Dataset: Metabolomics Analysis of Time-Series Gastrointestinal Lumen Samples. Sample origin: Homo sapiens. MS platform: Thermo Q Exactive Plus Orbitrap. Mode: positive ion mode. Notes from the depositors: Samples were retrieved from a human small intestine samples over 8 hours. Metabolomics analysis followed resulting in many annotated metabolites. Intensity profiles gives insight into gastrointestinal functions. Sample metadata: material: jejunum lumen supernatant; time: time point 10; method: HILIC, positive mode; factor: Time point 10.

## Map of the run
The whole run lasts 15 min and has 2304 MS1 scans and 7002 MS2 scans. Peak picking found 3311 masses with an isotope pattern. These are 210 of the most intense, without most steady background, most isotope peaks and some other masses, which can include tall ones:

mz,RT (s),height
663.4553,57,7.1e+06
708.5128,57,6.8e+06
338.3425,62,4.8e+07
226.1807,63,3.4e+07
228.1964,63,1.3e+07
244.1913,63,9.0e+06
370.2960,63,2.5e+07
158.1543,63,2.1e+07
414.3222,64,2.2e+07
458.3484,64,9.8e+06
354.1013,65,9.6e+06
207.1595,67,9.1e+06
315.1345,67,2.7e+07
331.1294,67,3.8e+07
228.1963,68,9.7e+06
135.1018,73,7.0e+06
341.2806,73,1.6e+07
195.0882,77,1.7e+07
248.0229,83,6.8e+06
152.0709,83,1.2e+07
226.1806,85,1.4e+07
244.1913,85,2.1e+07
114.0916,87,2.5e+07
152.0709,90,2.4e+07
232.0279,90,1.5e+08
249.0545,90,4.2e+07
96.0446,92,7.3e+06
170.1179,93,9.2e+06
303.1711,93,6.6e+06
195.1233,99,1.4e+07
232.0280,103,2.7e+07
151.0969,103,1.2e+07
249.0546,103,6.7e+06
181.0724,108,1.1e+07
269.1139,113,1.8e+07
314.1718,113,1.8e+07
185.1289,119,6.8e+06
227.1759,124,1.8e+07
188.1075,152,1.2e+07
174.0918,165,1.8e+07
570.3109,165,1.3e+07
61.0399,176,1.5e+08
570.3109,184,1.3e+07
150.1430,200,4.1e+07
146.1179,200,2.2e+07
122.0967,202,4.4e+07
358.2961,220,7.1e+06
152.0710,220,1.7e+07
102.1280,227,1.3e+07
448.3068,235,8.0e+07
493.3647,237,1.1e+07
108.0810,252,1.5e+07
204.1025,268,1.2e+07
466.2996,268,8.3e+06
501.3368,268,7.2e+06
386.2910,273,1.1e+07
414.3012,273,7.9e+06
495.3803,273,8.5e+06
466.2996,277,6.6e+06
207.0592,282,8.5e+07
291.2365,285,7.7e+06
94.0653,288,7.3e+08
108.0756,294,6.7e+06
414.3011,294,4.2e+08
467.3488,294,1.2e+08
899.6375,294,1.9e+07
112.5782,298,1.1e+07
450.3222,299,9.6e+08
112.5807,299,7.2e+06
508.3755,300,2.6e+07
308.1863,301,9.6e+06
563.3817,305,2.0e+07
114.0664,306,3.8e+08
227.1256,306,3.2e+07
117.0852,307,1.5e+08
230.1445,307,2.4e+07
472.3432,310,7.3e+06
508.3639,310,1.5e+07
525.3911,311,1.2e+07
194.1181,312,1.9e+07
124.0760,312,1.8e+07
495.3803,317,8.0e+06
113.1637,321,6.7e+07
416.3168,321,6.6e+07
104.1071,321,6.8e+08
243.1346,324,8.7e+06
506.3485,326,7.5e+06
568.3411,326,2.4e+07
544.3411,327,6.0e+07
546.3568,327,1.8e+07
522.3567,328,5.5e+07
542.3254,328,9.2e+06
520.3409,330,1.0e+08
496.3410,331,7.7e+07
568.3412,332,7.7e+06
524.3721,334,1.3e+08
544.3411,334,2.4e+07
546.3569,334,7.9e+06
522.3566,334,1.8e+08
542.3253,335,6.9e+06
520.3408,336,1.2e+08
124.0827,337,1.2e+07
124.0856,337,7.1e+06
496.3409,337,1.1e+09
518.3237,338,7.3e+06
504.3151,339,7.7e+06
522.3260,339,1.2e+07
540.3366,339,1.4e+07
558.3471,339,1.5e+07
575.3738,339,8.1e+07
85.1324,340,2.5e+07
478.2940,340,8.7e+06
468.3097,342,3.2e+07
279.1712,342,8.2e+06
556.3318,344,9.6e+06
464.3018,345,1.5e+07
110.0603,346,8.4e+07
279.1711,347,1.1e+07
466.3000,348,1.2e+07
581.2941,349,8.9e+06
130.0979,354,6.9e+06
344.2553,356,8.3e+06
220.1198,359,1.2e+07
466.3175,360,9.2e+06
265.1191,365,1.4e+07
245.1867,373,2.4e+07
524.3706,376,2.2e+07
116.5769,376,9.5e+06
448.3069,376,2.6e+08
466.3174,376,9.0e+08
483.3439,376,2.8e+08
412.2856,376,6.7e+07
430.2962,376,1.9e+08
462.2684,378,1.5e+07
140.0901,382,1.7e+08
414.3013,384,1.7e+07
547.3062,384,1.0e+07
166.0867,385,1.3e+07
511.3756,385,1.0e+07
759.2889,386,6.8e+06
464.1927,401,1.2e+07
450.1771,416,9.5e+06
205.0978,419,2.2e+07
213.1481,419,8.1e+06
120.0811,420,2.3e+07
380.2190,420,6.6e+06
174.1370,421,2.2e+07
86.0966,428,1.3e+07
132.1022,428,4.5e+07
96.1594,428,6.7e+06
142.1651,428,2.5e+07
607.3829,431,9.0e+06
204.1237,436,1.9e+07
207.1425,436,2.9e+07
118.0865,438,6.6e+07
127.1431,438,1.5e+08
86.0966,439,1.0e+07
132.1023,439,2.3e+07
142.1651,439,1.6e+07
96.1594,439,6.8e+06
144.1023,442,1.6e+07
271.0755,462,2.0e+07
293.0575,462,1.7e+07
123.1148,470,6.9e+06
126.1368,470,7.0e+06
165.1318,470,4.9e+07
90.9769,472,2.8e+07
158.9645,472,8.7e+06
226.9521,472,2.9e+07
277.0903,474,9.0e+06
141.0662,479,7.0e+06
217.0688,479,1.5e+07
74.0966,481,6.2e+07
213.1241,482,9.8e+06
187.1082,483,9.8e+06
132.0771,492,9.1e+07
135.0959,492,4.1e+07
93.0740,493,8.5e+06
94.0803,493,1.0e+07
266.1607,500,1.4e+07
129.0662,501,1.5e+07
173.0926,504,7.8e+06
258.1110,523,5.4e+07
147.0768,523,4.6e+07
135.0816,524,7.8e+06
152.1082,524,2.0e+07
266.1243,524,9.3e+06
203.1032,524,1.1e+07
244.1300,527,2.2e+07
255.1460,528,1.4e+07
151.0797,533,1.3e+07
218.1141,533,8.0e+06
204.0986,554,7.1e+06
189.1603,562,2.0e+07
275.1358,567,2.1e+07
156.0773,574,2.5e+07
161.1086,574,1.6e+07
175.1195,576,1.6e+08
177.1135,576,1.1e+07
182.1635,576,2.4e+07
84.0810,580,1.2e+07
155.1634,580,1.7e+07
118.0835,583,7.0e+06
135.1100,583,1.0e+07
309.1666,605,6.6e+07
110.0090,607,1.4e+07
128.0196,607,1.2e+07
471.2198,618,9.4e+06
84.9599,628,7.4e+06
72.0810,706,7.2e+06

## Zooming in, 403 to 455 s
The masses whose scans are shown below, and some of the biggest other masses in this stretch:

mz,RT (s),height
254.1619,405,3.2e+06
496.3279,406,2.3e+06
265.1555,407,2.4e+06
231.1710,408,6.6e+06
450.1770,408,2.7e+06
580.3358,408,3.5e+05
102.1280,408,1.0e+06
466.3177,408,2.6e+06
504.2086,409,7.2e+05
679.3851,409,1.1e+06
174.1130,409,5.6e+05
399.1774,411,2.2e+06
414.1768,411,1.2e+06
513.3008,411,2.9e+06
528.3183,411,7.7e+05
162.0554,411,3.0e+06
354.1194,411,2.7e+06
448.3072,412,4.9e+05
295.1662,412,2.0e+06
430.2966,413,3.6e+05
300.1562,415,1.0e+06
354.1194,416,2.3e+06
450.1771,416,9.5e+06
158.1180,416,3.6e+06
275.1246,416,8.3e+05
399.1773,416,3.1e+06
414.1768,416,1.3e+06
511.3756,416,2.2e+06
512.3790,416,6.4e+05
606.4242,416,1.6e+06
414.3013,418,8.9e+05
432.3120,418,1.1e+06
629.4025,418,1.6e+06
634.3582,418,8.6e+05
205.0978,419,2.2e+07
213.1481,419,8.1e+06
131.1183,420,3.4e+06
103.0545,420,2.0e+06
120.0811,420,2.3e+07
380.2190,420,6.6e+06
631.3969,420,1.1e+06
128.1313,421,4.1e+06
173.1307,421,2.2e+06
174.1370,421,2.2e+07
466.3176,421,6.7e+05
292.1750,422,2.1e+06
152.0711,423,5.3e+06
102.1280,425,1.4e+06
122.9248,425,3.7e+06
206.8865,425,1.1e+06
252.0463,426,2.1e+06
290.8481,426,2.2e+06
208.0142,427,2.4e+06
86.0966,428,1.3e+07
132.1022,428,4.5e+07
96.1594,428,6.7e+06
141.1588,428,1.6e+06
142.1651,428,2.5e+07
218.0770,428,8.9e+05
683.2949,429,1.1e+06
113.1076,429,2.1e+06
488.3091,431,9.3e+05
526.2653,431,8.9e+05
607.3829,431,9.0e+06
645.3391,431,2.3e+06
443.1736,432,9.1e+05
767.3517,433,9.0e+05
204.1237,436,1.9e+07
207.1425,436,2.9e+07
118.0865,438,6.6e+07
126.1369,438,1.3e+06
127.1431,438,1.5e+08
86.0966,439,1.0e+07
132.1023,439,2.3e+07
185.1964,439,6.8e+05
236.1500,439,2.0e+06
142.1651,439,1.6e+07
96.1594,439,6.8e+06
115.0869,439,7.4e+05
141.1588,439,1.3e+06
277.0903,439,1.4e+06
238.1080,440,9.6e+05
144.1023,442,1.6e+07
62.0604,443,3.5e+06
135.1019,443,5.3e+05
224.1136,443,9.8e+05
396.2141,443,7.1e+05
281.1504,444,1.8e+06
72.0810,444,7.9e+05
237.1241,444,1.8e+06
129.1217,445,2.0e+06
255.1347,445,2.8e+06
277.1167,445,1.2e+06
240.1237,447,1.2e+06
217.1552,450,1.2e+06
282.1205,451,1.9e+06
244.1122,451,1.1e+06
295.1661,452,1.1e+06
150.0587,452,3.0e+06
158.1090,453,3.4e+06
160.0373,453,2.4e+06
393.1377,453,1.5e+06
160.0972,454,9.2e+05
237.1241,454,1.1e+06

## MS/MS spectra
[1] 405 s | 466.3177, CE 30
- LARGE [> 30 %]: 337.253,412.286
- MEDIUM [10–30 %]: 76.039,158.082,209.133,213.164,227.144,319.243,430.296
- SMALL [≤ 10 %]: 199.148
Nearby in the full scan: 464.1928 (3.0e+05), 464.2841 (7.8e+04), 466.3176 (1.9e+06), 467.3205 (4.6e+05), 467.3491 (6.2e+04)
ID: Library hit: glycocholic acid; C26H43NO6; [M+H]+; C(CC(C)C1CCC2C3C(O)CC4CC(O)CCC4(C)C3CC(O)C12C)C(=O)NCC(=O)O.
Annotated peaks: 430.296: C26H40NO4+ (2 H2O lost) | 412.286: C26H38NO3+ (3 H2O lost) | 337.253: C24H33O+ | 319.243: C24H31+ | 227.144: C16H19O+ | 213.164: C16H21+ | 209.133: C16H17+ | 199.148: C15H19+ | 158.082: C7H12NO3+ | 76.039: C2H6NO2+

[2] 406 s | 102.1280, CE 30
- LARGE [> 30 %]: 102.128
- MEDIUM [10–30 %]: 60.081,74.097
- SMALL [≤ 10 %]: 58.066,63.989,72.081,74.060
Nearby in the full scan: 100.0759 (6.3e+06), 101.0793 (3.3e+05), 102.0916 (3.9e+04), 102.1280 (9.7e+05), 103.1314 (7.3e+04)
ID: Ion formula C6H16N+; adduct and structure open.
Annotated peaks: 102.128: C6H16N+ precursor | 74.097: C4H12N+ (C2H4 lost) | 72.081: C4H10N+ (C2H6 lost) | 60.081: C3H10N+ (C3H6 lost) | 58.066: C3H8N+ (C3H8 lost)

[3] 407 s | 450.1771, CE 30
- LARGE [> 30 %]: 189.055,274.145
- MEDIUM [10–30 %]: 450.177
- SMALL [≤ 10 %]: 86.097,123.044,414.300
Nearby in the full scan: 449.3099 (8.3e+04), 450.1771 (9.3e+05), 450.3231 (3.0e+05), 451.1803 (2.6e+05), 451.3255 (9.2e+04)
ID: Ion formula C22H28NO9+; adduct and structure open. Class: Organooxygen compounds.
Annotated peaks: 450.177: C22H28NO9+ precursor | 274.145: C16H20NO3+ (C6H8O6 lost) | 189.055: C11H9O3+ | 86.097: C5H12N+

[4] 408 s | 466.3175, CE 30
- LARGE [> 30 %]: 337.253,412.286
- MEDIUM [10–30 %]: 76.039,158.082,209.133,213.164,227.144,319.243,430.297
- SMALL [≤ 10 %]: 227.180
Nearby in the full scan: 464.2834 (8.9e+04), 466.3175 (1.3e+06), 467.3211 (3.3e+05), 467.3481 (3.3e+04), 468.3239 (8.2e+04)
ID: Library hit: glycocholic acid; C26H43NO6; [M+H]+; CC(CCC(=O)NCC(=O)O)C1CCC2C3C(O)CC4CC(O)CCC4(C)C3CC(O)C12C. Compound class: Lipids and lipid-like molecules > Steroids and steroid derivatives.
Annotated peaks: 430.297: C26H40NO4+ (2 H2O lost) | 412.286: C26H38NO3+ (3 H2O lost) | 337.253: C24H33O+ | 319.243: C24H31+ | 227.180: C17H23+ | 227.144: C16H19O+ | 213.164: C16H21+ | 209.133: C16H17+ | 158.082: C7H12NO3+ | 76.039: C2H6NO2+

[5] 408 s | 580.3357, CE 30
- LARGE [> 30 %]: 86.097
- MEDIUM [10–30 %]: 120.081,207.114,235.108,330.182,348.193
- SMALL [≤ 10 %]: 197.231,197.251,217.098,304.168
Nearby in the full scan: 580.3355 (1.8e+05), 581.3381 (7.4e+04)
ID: C28H46N5O8+; most likely C28H45N5O8 as [M+H]+. No structure assigned.
Annotated peaks: 348.193: C18H26N3O4+ | 330.182: C18H24N3O3+ | 235.108: C12H15N2O3+ | 217.098: C12H13N2O2+ | 207.114: C11H15N2O2+ | 120.081: C8H10N+ | 86.097: C5H12N+

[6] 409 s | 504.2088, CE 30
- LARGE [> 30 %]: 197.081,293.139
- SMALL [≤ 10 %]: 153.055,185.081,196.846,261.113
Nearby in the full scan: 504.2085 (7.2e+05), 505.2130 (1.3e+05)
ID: C22H34NO12+; most likely C22H30O12 as [M+NH4]+. No structure assigned.
Annotated peaks: 293.139: C16H21O5+ | 261.113: C15H17O4+ | 197.081: C10H13O4+ | 185.081: C9H13O4+ | 153.055: C8H9O3+

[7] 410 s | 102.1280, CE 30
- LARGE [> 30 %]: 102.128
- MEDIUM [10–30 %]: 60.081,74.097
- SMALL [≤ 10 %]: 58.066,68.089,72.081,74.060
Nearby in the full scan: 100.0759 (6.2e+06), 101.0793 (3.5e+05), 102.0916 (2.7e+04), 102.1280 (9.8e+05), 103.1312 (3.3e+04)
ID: Ion formula C6H16N+; adduct and structure open. Class: Organonitrogen compounds.
Annotated peaks: 102.128: C6H16N+ precursor | 74.097: C4H12N+ (C2H4 lost) | 72.081: C4H10N+ (C2H6 lost) | 60.081: C3H10N+ (C3H6 lost) | 58.066: C3H8N+ (C3H8 lost)

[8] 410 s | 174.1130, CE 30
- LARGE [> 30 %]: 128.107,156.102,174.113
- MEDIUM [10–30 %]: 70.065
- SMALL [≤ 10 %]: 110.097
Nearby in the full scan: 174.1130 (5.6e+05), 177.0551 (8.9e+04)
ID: C8H16NO3+; most likely C8H15NO3 as [M+H]+. No structure assigned. Class: Carboxylic acids and derivatives.
Annotated peaks: 174.113: C8H16NO3+ precursor | 156.102: C8H14NO2+ (H2O lost) | 128.107: C7H14NO+ (CH2O2 lost) | 110.097: C7H12N+ (CH2O2 + H2O lost) | 70.065: C4H8N+ (C4H8O3 lost)
Ranked candidates for C8H15NO3 [M+H]+: 44% 3-methyl-2-(2-oxopropylamino)butanoic acid, CC(=O)CNC(C(=O)O)C(C)C | 7% 2,6,6-trimethylmorpholine-3-carboxylic acid, CC1OC(C)(C)CNC1C(=O)O | 5% CC(C=O)NC(C(=O)O)C(C)C | 44% other

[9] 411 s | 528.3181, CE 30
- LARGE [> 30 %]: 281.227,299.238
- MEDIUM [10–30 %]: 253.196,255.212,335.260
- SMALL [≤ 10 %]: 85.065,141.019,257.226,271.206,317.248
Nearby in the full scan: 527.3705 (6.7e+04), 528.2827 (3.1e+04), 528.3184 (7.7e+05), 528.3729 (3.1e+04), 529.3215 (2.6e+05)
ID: C27H46NO9+; most likely C27H42O9 as [M+NH4]+. No structure assigned. Class: Steroids and steroid derivatives.
Annotated peaks: 335.260: C21H35O3+ (C6H11NO6 lost) | 317.248: C21H33O2+ | 299.238: C21H31O+ | 281.227: C21H29+ | 271.206: C19H27O+ | 257.226: C19H29+ | 255.212: C19H27+ | 253.196: C19H25+ | 141.019: C6H5O4+ | 85.065: C5H9O+

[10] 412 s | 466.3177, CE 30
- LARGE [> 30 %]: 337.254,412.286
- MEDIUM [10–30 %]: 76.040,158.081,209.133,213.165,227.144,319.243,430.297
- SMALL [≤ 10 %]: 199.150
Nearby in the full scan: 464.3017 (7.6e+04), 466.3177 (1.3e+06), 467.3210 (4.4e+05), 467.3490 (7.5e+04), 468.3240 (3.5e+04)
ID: [M+H]+ of glycocholic acid (C26H43NO6); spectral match. CC(CCC(=O)NCC(=O)O)C1CCC2C3C(O)CC4CC(O)CCC4(C)C3CC(O)C12C.
Annotated peaks: 430.297: C26H40NO4+ (2 H2O lost) | 412.286: C26H38NO3+ (3 H2O lost) | 337.254: C24H33O+ | 319.243: C24H31+ | 227.144: C16H19O+ | 213.165: C16H21+ | 209.133: C16H17+ | 199.150: C15H19+ | 158.081: C7H12NO3+ | 76.040: C2H6NO2+

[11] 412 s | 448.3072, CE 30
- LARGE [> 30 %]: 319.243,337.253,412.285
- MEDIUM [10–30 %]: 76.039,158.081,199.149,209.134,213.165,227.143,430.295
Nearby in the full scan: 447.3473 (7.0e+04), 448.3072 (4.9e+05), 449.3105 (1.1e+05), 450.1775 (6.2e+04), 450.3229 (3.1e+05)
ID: Ion formula C26H42NO5+; adduct and structure open. Class: Steroids and steroid derivatives.
Annotated peaks: 430.295: C26H40NO4+ (H2O lost) | 412.285: C26H38NO3+ (2 H2O lost) | 337.253: C24H33O+ | 319.243: C24H31+ | 227.143: C16H19O+ | 213.165: C16H21+ | 209.134: C16H17+ | 199.149: C15H19+ | 158.081: C7H12NO3+ | 76.039: C2H6NO2+

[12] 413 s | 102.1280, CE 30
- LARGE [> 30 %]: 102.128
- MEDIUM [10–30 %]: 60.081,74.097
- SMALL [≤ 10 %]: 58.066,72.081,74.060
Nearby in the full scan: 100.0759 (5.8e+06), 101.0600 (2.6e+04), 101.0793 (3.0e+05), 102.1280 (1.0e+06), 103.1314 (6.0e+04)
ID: Ion formula C6H16N+; adduct and structure open.
Annotated peaks: 102.128: C6H16N+ precursor | 74.097: C4H12N+ (C2H4 lost) | 72.081: C4H10N+ (C2H6 lost) | 60.081: C3H10N+ (C3H6 lost) | 58.066: C3H8N+ (C3H8 lost)

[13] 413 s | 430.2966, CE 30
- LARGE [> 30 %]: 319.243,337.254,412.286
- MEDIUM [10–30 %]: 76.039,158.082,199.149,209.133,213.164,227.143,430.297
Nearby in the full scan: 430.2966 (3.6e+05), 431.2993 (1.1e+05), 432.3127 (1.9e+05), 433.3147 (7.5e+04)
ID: Ion formula C26H40NO4+; adduct and structure open. Class: Steroids and steroid derivatives.
Annotated peaks: 430.297: C26H40NO4+ precursor | 412.286: C26H38NO3+ (H2O lost) | 337.254: C24H33O+ (C2H7NO3 lost) | 319.243: C24H31+ | 227.143: C16H19O+ | 213.164: C16H21+ | 209.133: C16H17+ | 199.149: C15H19+ | 158.082: C7H12NO3+ | 76.039: C2H6NO2+

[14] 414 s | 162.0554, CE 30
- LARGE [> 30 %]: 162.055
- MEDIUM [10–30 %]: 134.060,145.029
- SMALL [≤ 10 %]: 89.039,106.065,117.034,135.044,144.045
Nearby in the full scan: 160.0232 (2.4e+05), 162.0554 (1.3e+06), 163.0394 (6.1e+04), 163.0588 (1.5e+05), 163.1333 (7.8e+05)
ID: Ion formula C9H8NO2+; adduct and structure open. May be an in-source fragment.
Annotated peaks: 162.055: C9H8NO2+ precursor | 145.029: C9H5O2+ (NH3 lost) | 144.045: C9H6NO+ (H2O lost) | 134.060: C8H8NO+ (CO lost) | 117.034: C8H5O+ (CH3NO lost) | 106.065: C7H8N+ (C2O2 lost)

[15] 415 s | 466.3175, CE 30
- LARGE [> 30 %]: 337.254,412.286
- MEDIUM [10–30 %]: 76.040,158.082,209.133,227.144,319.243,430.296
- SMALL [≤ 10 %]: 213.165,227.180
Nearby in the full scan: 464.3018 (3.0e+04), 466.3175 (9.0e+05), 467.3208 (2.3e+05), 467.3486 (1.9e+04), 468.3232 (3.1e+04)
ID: C26H43NO6, seen as [M+H]+. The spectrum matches glycocholic acid, CC(CCC(=O)NCC(=O)O)C1CCC2C3C(O)CC4CC(O)CCC4(C)C3CC(O)C12C (MSI level 2). Class: Steroids and steroid derivatives.
Annotated peaks: 430.296: C26H40NO4+ (2 H2O lost) | 412.286: C26H38NO3+ (3 H2O lost) | 337.254: C24H33O+ | 319.243: C24H31+ | 227.180: C17H23+ | 227.144: C16H19O+ | 213.165: C16H21+ | 209.133: C16H17+ | 158.082: C7H12NO3+ | 76.040: C2H6NO2+

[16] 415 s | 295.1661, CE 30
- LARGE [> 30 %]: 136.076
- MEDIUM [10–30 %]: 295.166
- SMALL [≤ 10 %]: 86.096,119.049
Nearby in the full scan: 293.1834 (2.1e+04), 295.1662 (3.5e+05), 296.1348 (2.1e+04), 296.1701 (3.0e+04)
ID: [M+H]+ of C15H22N2O4: H-Tyr-Leu-OH, CC(C)CC(NC(=O)C(N)Cc1ccc(O)cc1)C(=O)O, or an isomer much like it. Class: Carboxylic acids and derivatives.
Annotated peaks: 295.166: C15H23N2O4+ precursor | 136.076: C8H10NO+ (C7H13NO3 lost)
Ranked candidates for C15H22N2O4 [M+H]+: 40% H-Tyr-Leu-OH, CC(C)CC(NC(=O)C(N)Cc1ccc(O)cc1)C(=O)O | 9% H-Tyr-Ile-OH, CCC(C)C(NC(=O)C(N)Cc1ccc(O)cc1)C(=O)O | 51% other

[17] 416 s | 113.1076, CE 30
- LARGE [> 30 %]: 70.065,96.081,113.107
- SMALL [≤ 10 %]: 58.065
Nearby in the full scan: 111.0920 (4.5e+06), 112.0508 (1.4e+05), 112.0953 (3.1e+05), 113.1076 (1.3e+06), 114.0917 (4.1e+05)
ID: Ion formula C6H13N2+; adduct and structure open.
Annotated peaks: 113.107: C6H13N2+ precursor | 96.081: C6H10N+ (NH3 lost) | 70.065: C4H8N+ (C2H5N lost) | 58.065: C3H8N+ (C3H5N lost)
Ranked candidates for C6H12N2 [M+H]+: 5% 2,4,5-trimethyl-2,3-dihydro-1H-imidazole, CC1=C(C)NC(C)N1 | 5% 5,6-dimethyl-1,2,3,6-tetrahydropyrazine, CC1=NCCNC1C | 5% 1,2,3,6,7,8-hexahydro-1,4-diazocine, C1=NCCNCCC1 | 3% 1-[(2R)-pyrrolidin-2-yl]ethanimine, CC(=N)C1CCCN1 | 82% other

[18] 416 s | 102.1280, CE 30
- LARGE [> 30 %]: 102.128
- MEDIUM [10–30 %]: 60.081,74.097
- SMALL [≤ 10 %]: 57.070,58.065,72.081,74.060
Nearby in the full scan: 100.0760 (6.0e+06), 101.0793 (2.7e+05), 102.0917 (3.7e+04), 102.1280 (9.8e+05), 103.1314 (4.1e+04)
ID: Ion formula C6H16N+; adduct and structure open. Class: Organonitrogen compounds.
Annotated peaks: 102.128: C6H16N+ precursor | 74.097: C4H12N+ (C2H4 lost) | 72.081: C4H10N+ (C2H6 lost) | 60.081: C3H10N+ (C3H6 lost) | 58.065: C3H8N+ (C3H8 lost) | 57.070: C4H9+ (C2H7N lost)

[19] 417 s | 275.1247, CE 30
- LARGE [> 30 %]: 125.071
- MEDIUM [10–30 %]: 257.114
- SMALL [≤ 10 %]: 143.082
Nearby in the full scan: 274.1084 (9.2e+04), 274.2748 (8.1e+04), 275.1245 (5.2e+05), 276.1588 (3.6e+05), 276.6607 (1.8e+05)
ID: C11H19N2O6+; most likely C11H18N2O6 as [M+H]+. No structure assigned.
Annotated peaks: 257.114: C11H17N2O5+ (H2O lost) | 143.082: C6H11N2O2+ (C5H8O4 lost) | 125.071: C6H9N2O+ (C5H10O5 lost)

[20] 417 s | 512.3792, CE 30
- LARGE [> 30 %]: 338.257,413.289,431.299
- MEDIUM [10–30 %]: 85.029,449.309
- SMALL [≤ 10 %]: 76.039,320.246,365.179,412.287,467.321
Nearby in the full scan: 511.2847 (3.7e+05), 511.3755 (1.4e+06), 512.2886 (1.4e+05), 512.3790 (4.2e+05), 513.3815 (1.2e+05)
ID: Ion formula probably C28H51N2O6+. What was isolated is the M+1 isotope of that ion.

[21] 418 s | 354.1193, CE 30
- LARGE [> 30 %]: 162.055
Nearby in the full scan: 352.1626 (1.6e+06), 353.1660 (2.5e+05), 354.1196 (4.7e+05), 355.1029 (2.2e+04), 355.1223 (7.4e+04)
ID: Ion formula C16H20NO8+; adduct and structure open. Class: Organooxygen compounds.
Annotated peaks: 162.055: C9H8NO2+ (C7H12O6 lost)

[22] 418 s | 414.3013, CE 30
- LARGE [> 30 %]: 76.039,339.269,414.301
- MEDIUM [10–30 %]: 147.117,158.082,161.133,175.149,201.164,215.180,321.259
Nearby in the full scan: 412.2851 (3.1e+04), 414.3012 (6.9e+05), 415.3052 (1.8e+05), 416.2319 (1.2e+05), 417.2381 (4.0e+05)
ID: Ion formula C26H40NO3+; adduct and structure open. Class: Steroids and steroid derivatives. May be an in-source fragment.
Annotated peaks: 414.301: C26H40NO3+ precursor | 339.269: C24H35O+ (C2H5NO2 lost) | 321.259: C24H33+ (C2H7NO3 lost) | 215.180: C16H23+ (C10H17NO3 lost) | 201.164: C15H21+ | 175.149: C13H19+ | 161.133: C12H17+ | 158.082: C7H12NO3+ | 147.117: C11H15+ | 76.039: C2H6NO2+

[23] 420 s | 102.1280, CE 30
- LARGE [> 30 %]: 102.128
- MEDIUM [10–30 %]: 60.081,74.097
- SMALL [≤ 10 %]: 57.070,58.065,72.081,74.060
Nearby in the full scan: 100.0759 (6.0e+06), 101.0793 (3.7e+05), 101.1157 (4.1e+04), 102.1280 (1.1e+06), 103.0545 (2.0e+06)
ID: Ion formula C6H16N+; adduct and structure open.
Annotated peaks: 102.128: C6H16N+ precursor | 74.097: C4H12N+ (C2H4 lost) | 72.081: C4H10N+ (C2H6 lost) | 60.081: C3H10N+ (C3H6 lost) | 58.065: C3H8N+ (C3H8 lost) | 57.070: C4H9+ (C2H7N lost)

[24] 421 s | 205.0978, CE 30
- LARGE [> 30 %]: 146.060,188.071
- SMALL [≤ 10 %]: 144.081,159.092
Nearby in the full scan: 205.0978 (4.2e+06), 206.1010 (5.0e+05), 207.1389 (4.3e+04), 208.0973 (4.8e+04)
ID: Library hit: Tryptophan; C11H12N2O2; [M+H]+; NC(Cc1c[nH]c2ccccc12)C(=O)O. The isomer O=C(O)CNCc1c[nH]c2ccccc12 fits about as well.
Annotated peaks: 188.071: C11H10NO2+ (NH3 lost) | 159.092: C10H11N2+ (CH2O2 lost) | 146.060: C9H8NO+ (C2H5NO lost) | 144.081: C10H10N+ (CH3NO2 lost)

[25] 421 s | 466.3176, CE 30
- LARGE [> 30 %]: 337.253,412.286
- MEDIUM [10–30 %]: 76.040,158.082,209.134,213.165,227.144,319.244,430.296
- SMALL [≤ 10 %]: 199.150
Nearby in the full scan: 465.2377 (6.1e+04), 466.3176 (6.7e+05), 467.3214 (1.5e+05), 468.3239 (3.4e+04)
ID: C26H43NO6, seen as [M+H]+. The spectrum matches glycocholic acid, CC(CCC(=O)NCC(=O)O)C1CCC2C3C(O)CC4CC(O)CCC4(C)C3CC(O)C12C (MSI level 2).
Annotated peaks: 430.296: C26H40NO4+ (2 H2O lost) | 412.286: C26H38NO3+ (3 H2O lost) | 337.253: C24H33O+ | 227.144: C16H19O+ | 213.165: C16H21+ | 209.134: C16H17+ | 158.082: C7H12NO3+ | 76.040: C2H6NO2+

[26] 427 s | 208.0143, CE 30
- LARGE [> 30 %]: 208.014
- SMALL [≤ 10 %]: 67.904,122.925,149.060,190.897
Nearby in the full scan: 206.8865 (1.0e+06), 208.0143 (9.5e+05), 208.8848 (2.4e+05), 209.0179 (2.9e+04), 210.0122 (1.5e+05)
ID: Likely inorganic or metal-containing ion.

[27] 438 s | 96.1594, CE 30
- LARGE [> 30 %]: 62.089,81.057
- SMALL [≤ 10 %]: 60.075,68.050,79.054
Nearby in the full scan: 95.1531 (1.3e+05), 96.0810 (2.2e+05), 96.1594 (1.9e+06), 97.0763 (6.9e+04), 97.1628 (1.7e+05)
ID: No confident formula. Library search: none.

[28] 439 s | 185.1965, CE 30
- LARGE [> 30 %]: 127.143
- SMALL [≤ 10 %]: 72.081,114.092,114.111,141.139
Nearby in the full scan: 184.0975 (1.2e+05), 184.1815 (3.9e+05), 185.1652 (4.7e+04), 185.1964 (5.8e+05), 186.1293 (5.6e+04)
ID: No confident formula. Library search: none.

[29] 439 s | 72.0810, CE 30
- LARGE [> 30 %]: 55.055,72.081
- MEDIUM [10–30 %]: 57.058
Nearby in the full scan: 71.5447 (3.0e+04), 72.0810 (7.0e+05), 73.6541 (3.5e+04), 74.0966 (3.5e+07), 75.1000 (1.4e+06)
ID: Ion formula C4H10N+; adduct and structure open.
Annotated peaks: 72.081: C4H10N+ precursor | 55.055: C4H7+ (NH3 lost)

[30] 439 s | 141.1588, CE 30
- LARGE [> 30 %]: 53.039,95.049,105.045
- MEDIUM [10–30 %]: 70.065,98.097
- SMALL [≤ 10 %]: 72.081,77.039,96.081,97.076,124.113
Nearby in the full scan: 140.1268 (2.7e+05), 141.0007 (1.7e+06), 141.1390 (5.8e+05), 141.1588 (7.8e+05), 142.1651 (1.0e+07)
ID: No confident formula. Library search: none. The spectrum may be mixed.

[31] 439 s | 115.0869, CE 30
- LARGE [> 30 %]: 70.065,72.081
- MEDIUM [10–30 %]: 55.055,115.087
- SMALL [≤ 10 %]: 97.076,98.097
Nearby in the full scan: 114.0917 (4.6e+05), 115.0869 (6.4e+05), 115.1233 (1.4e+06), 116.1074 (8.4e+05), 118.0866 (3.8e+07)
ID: C5H11N2O+; most likely C5H10N2O as [M+H]+. No structure assigned. Class: Carboxylic acids and derivatives. The spectrum may be mixed.
Annotated peaks: 115.087: C5H11N2O+ precursor | 97.076: C5H9N2+ (H2O lost) | 72.081: C4H10N+ (HNCO lost) | 70.065: C4H8N+ (CH3NO lost) | 55.055: C4H7+ (CH4N2O lost)
Ranked candidates: 46% 3-aminopiperidin-2-one, NC1CCCNC1=O as [M+H]+ | 18% Ornithine, NCCCC(N)C(=O)O as [M+H-H2O]+ | 36% other

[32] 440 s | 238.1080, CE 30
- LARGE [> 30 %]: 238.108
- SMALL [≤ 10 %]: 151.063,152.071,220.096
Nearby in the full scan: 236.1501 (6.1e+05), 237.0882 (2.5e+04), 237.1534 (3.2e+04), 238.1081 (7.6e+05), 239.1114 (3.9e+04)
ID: C12H16NO4+; most likely C12H15NO4 as [M+H]+. No structure assigned.
Annotated peaks: 238.108: C12H16NO4+ precursor | 220.096: C12H14NO3+ (H2O lost) | 152.071: C8H10NO2+ (C4H6O2 lost) | 151.063: C8H9NO2+•
Ranked candidates for C12H15NO4 [M+H]+: 12% 4-[1,3-benzodioxol-5-yl(methyl)amino]butanoic acid, CN(CCCC(=O)O)c1ccc2c(c1)OCO2 | 6% 4-(2,3-dihydro-1,4-benzodioxin-6-ylamino)butanoic acid, O=C(O)CCCNc1ccc2c(c1)OCCO2 | 82% other

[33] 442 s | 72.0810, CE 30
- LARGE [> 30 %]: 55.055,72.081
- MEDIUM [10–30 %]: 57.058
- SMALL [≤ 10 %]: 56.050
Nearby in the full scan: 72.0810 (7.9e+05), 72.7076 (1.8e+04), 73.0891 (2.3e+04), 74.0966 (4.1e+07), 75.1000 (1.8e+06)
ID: Ion formula C4H10N+; adduct and structure open.
Annotated peaks: 72.081: C4H10N+ precursor | 55.055: C4H7+ (NH3 lost)

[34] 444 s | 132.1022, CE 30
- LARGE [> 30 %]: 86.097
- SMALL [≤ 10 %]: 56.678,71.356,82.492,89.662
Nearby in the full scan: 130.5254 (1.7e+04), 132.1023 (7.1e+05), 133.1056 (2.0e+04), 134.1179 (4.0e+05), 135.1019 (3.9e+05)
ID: C6H14NO2+; most likely C6H13NO2 as [M+H]+. No structure assigned. Class: Carboxylic acids and derivatives. A better scan would help confirm this.
Annotated peaks: 86.097: C5H12N+ (CH2O2 lost)
Ranked candidates for C6H13NO2 [M+H]+: 26% Leucine, CC(C)CC(N)C(=O)O | 6% Isoleucine, CCC(C)C(N)C(=O)O | 3% Norleucine, CCCCC(N)C(=O)O | 65% other

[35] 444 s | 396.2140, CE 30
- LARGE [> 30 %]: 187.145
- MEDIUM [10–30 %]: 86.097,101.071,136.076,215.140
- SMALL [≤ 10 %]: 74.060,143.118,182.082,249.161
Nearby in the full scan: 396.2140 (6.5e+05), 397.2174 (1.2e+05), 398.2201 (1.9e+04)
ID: C19H30N3O6+; most likely C19H29N3O6 as [M+H]+. No structure assigned. Class: Polypeptides.
Annotated peaks: 249.161: C14H21N2O2+ (C5H9NO4 lost) | 215.140: C10H19N2O3+ (C9H11NO3 lost) | 187.145: C9H19N2O2+ | 182.082: C9H12NO3+ | 143.118: C7H15N2O+ | 136.076: C8H10NO+ | 101.071: C4H9N2O+ | 86.097: C5H12N+ | 74.060: C3H8NO+
Ranked candidates for C19H29N3O6 [M+H]+: 27% Thr-Leu-Tyr, CC(C)CC(NC(=O)C(N)C(C)O)C(=O)NC(Cc1ccc(O)cc1)C(=O)O | 11% Thr-Ile-Tyr, CCC(C)C(NC(=O)C(N)C(C)O)C(=O)NC(Cc1ccc(O)cc1)C(=O)O | 62% other

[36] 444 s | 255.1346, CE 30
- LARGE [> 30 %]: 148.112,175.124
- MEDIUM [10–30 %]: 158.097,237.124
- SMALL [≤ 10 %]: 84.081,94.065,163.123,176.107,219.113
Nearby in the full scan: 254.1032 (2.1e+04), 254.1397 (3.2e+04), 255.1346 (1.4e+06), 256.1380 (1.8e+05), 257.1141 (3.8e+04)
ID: Likely pyrraline, NC(CCCCn1c(C=O)ccc1CO)C(=O)O (C12H18N2O4, [M+H]+). Class: Carboxylic acids and derivatives.
Annotated peaks: 237.124: C12H17N2O3+ (H2O lost) | 219.113: C12H15N2O2+ (2 H2O lost) | 176.107: C11H14NO+ (CH5NO3 lost) | 175.124: C11H15N2+ (CH4O4 lost) | 158.097: C11H12N+ | 148.112: C10H14N+ (C2H5NO4 lost) | 94.065: C6H8N+ (C6H11NO4 lost) | 84.081: C5H10N+ (C7H9NO4 lost)
Ranked candidates for C12H18N2O4 [M+H]+: 70% pyrraline, NC(CCCCn1c(C=O)ccc1CO)C(=O)O | 4% NC(CCCCc1cc(CO)[nH]c1C=O)C(=O)O | 26% other

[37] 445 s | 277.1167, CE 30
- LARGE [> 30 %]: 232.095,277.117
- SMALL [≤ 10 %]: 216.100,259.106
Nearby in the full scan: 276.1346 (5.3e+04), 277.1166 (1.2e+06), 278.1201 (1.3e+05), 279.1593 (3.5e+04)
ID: Elutes with scan 36, and the two masses fit one molecule, C12H18N2O4, as [M+H]+ there and [M+Na]+ here. [M+Na]+ of C12H18N2O4; a weak lead is pyrraline, NC(CCCCn1c(C=O)ccc1CO)C(=O)O or something close to it.
Annotated peaks: 277.117: C12H18N2NaO4+ precursor | 259.106: C12H16N2NaO3+ (H2O lost) | 232.095: C11H15NNaO3+ (CH3NO lost) | 216.100: C11H15NNaO2+ (CH3NO2 lost)
Ranked candidates for C12H18N2O4 [M+Na]+: 22% pyrraline, NC(CCCCn1c(C=O)ccc1CO)C(=O)O | 12% Furosine, NC(CCCCNCC(=O)c1ccco1)C(=O)O | 7% Pyridosine, Cc1cc(=O)c(O)cn1CCCCC(N)C(=O)O | 59% other

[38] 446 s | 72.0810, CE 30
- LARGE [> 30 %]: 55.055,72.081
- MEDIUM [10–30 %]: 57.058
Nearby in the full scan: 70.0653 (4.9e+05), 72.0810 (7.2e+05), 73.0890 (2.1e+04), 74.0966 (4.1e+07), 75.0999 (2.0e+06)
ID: Ion formula C4H10N+; adduct and structure open.
Annotated peaks: 72.081: C4H10N+ precursor | 55.055: C4H7+ (NH3 lost)

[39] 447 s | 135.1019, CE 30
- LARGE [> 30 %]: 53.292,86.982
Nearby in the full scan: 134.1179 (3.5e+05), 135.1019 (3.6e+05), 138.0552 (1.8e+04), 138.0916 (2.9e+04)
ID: Ion formula C6H15O3+; adduct and structure open. A better scan would help confirm this. Much of the strong signal is not assigned to this ion.

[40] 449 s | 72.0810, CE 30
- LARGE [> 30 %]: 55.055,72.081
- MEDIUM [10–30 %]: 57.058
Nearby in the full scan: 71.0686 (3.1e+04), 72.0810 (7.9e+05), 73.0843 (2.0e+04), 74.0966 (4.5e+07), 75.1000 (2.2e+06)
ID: Ion formula C4H10N+; adduct and structure open.
Annotated peaks: 72.081: C4H10N+ precursor | 55.055: C4H7+ (NH3 lost)

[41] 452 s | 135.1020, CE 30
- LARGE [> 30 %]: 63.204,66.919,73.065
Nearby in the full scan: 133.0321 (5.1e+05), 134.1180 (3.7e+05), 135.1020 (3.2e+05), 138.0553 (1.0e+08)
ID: Ion formula C6H15O3+; adduct and structure open. A better scan would help confirm this. Much of the strong signal is not assigned to this ion.

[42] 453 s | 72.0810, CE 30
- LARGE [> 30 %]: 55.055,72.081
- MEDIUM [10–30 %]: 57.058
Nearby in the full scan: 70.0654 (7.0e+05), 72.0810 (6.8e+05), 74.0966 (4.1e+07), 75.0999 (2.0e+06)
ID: Ion formula C4H10N+; adduct and structure open.
Annotated peaks: 72.081: C4H10N+ precursor | 55.055: C4H7+ (NH3 lost)

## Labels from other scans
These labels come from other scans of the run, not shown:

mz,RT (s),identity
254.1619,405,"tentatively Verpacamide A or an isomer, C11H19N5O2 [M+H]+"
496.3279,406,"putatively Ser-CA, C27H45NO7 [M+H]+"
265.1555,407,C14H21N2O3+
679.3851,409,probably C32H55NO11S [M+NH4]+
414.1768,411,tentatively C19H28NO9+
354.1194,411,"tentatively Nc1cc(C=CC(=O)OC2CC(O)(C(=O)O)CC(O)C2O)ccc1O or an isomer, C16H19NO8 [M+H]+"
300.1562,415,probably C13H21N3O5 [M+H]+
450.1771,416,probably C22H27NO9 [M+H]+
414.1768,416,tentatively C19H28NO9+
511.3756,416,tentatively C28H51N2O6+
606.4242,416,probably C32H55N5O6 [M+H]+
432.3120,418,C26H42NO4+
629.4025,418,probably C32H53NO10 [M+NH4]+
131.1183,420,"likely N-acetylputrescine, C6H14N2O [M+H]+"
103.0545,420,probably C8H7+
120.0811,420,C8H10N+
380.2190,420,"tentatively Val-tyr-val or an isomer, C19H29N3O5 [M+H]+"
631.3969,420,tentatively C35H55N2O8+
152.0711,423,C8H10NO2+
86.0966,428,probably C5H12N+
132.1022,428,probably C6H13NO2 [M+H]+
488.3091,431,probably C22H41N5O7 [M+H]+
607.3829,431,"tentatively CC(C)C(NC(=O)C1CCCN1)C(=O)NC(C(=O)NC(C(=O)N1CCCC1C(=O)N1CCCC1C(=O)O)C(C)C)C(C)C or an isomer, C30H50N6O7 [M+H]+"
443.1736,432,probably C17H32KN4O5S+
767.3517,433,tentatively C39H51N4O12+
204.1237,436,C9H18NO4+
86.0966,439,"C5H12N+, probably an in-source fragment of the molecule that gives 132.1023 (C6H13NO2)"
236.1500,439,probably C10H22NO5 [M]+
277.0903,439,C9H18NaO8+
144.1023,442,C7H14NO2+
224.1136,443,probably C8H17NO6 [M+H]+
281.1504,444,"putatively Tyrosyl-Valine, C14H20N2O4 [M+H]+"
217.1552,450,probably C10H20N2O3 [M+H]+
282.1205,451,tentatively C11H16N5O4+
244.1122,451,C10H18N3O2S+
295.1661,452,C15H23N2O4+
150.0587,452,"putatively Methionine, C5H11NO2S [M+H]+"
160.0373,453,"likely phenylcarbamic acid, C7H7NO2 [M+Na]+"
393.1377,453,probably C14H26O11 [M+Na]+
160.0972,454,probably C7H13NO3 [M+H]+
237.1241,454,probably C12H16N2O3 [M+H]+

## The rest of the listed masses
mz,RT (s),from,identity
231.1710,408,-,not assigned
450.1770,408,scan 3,C22H28NO9+
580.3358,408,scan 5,probably C28H45N5O8 [M+H]+
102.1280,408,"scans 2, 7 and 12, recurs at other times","C6H16N+ (perhaps background, or a peak's tail)"
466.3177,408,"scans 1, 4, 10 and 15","putatively glycocholic acid, C26H43NO6 [M+H]+"
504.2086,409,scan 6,probably C22H30O12 [M+NH4]+
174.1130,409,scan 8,probably C8H15NO3 [M+H]+
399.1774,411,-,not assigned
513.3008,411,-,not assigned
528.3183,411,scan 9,probably C27H42O9 [M+NH4]+
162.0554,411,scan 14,C9H8NO2+
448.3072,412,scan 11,C26H42NO5+
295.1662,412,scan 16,"H-Tyr-Leu-OH or an isomer, C15H22N2O4 [M+H]+"
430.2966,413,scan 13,C26H40NO4+
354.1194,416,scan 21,C16H20NO8+
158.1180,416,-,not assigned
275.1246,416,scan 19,probably C11H18N2O6 [M+H]+
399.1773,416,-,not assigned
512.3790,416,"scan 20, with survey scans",probably an isotope peak of 511.3756
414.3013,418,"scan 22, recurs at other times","C26H40NO3+ (perhaps background, or a peak's tail)"
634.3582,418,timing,probably [M+Na]+ of the molecule that gives 629.4025 (C32H53NO10)
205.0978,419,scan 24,"putatively Tryptophan or an isomer, C11H12N2O2 [M+H]+"
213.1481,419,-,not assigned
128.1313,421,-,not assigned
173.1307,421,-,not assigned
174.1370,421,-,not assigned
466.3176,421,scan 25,"putatively glycocholic acid, C26H43NO6 [M+H]+"
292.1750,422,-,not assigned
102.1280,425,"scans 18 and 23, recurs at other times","C6H16N+ (perhaps background, or a peak's tail)"
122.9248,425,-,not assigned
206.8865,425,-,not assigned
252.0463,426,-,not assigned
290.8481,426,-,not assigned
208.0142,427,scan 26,probably an inorganic or metal-containing ion
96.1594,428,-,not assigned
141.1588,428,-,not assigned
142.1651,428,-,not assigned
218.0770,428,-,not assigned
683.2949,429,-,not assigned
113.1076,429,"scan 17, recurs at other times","C6H13N2+ (perhaps background, or a peak's tail)"
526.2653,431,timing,probably [M+K]+ of the molecule that gives 488.3091 (C22H41N5O7)
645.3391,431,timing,probably [M+K]+ of the molecule that gives 607.3829 (C30H50N6O7)
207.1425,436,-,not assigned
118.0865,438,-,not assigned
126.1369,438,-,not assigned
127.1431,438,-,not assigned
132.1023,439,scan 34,probably C6H13NO2 [M+H]+
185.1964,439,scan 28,not assigned
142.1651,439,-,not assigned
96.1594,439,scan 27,not assigned
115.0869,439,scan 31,probably C5H10N2O [M+H]+ (the spectrum may be mixed)
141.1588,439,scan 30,not assigned
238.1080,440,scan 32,probably C12H15NO4 [M+H]+
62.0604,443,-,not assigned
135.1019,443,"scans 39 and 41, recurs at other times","probably C6H15O3+ (the spectrum may be mixed) (perhaps background, or a peak's tail)"
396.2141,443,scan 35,probably C19H29N3O6 [M+H]+
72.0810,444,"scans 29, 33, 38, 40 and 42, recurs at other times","C4H10N+ (perhaps background, or a peak's tail)"
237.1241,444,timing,probably [M+H-H2O]+ of the molecule that gives 255.1347 (likely pyrraline)
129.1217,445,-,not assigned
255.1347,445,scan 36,"likely pyrraline, C12H18N2O4 [M+H]+"
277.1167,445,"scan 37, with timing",probably [M+Na]+ of the molecule that gives 255.1347 (likely pyrraline)
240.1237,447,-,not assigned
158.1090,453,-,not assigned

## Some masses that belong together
- At 418 s, 2 masses probably come from one molecule, C32H53NO10: 629.4025 [M+NH4]+ and 634.3582 [M+Na]+.
- At 431 s, 2 masses probably come from one molecule, tentatively CC(C)C(NC(=O)C1CCCN1)C(=O)NC(C(=O)NC(C(=O)N1CCCC1C(=O)N1CCCC1C(=O)O)C(C)C)C(C)C or an isomer (C30H50N6O7): 607.3829 [M+H]+ and 645.3391 [M+K]+.
- At 431 s, 2 masses probably come from one molecule, C22H41N5O7: 488.3091 [M+H]+ and 526.2653 [M+K]+.
- At 439 s, 2 masses probably come from one molecule, C6H13NO2: 132.1023 [M+H]+ and 86.0966 fragment.
- At 445 s, 3 masses probably come from one molecule, likely pyrraline (C12H18N2O4): 255.1347 [M+H]+, 277.1167 [M+Na]+ and 237.1241 [M+H-H2O]+.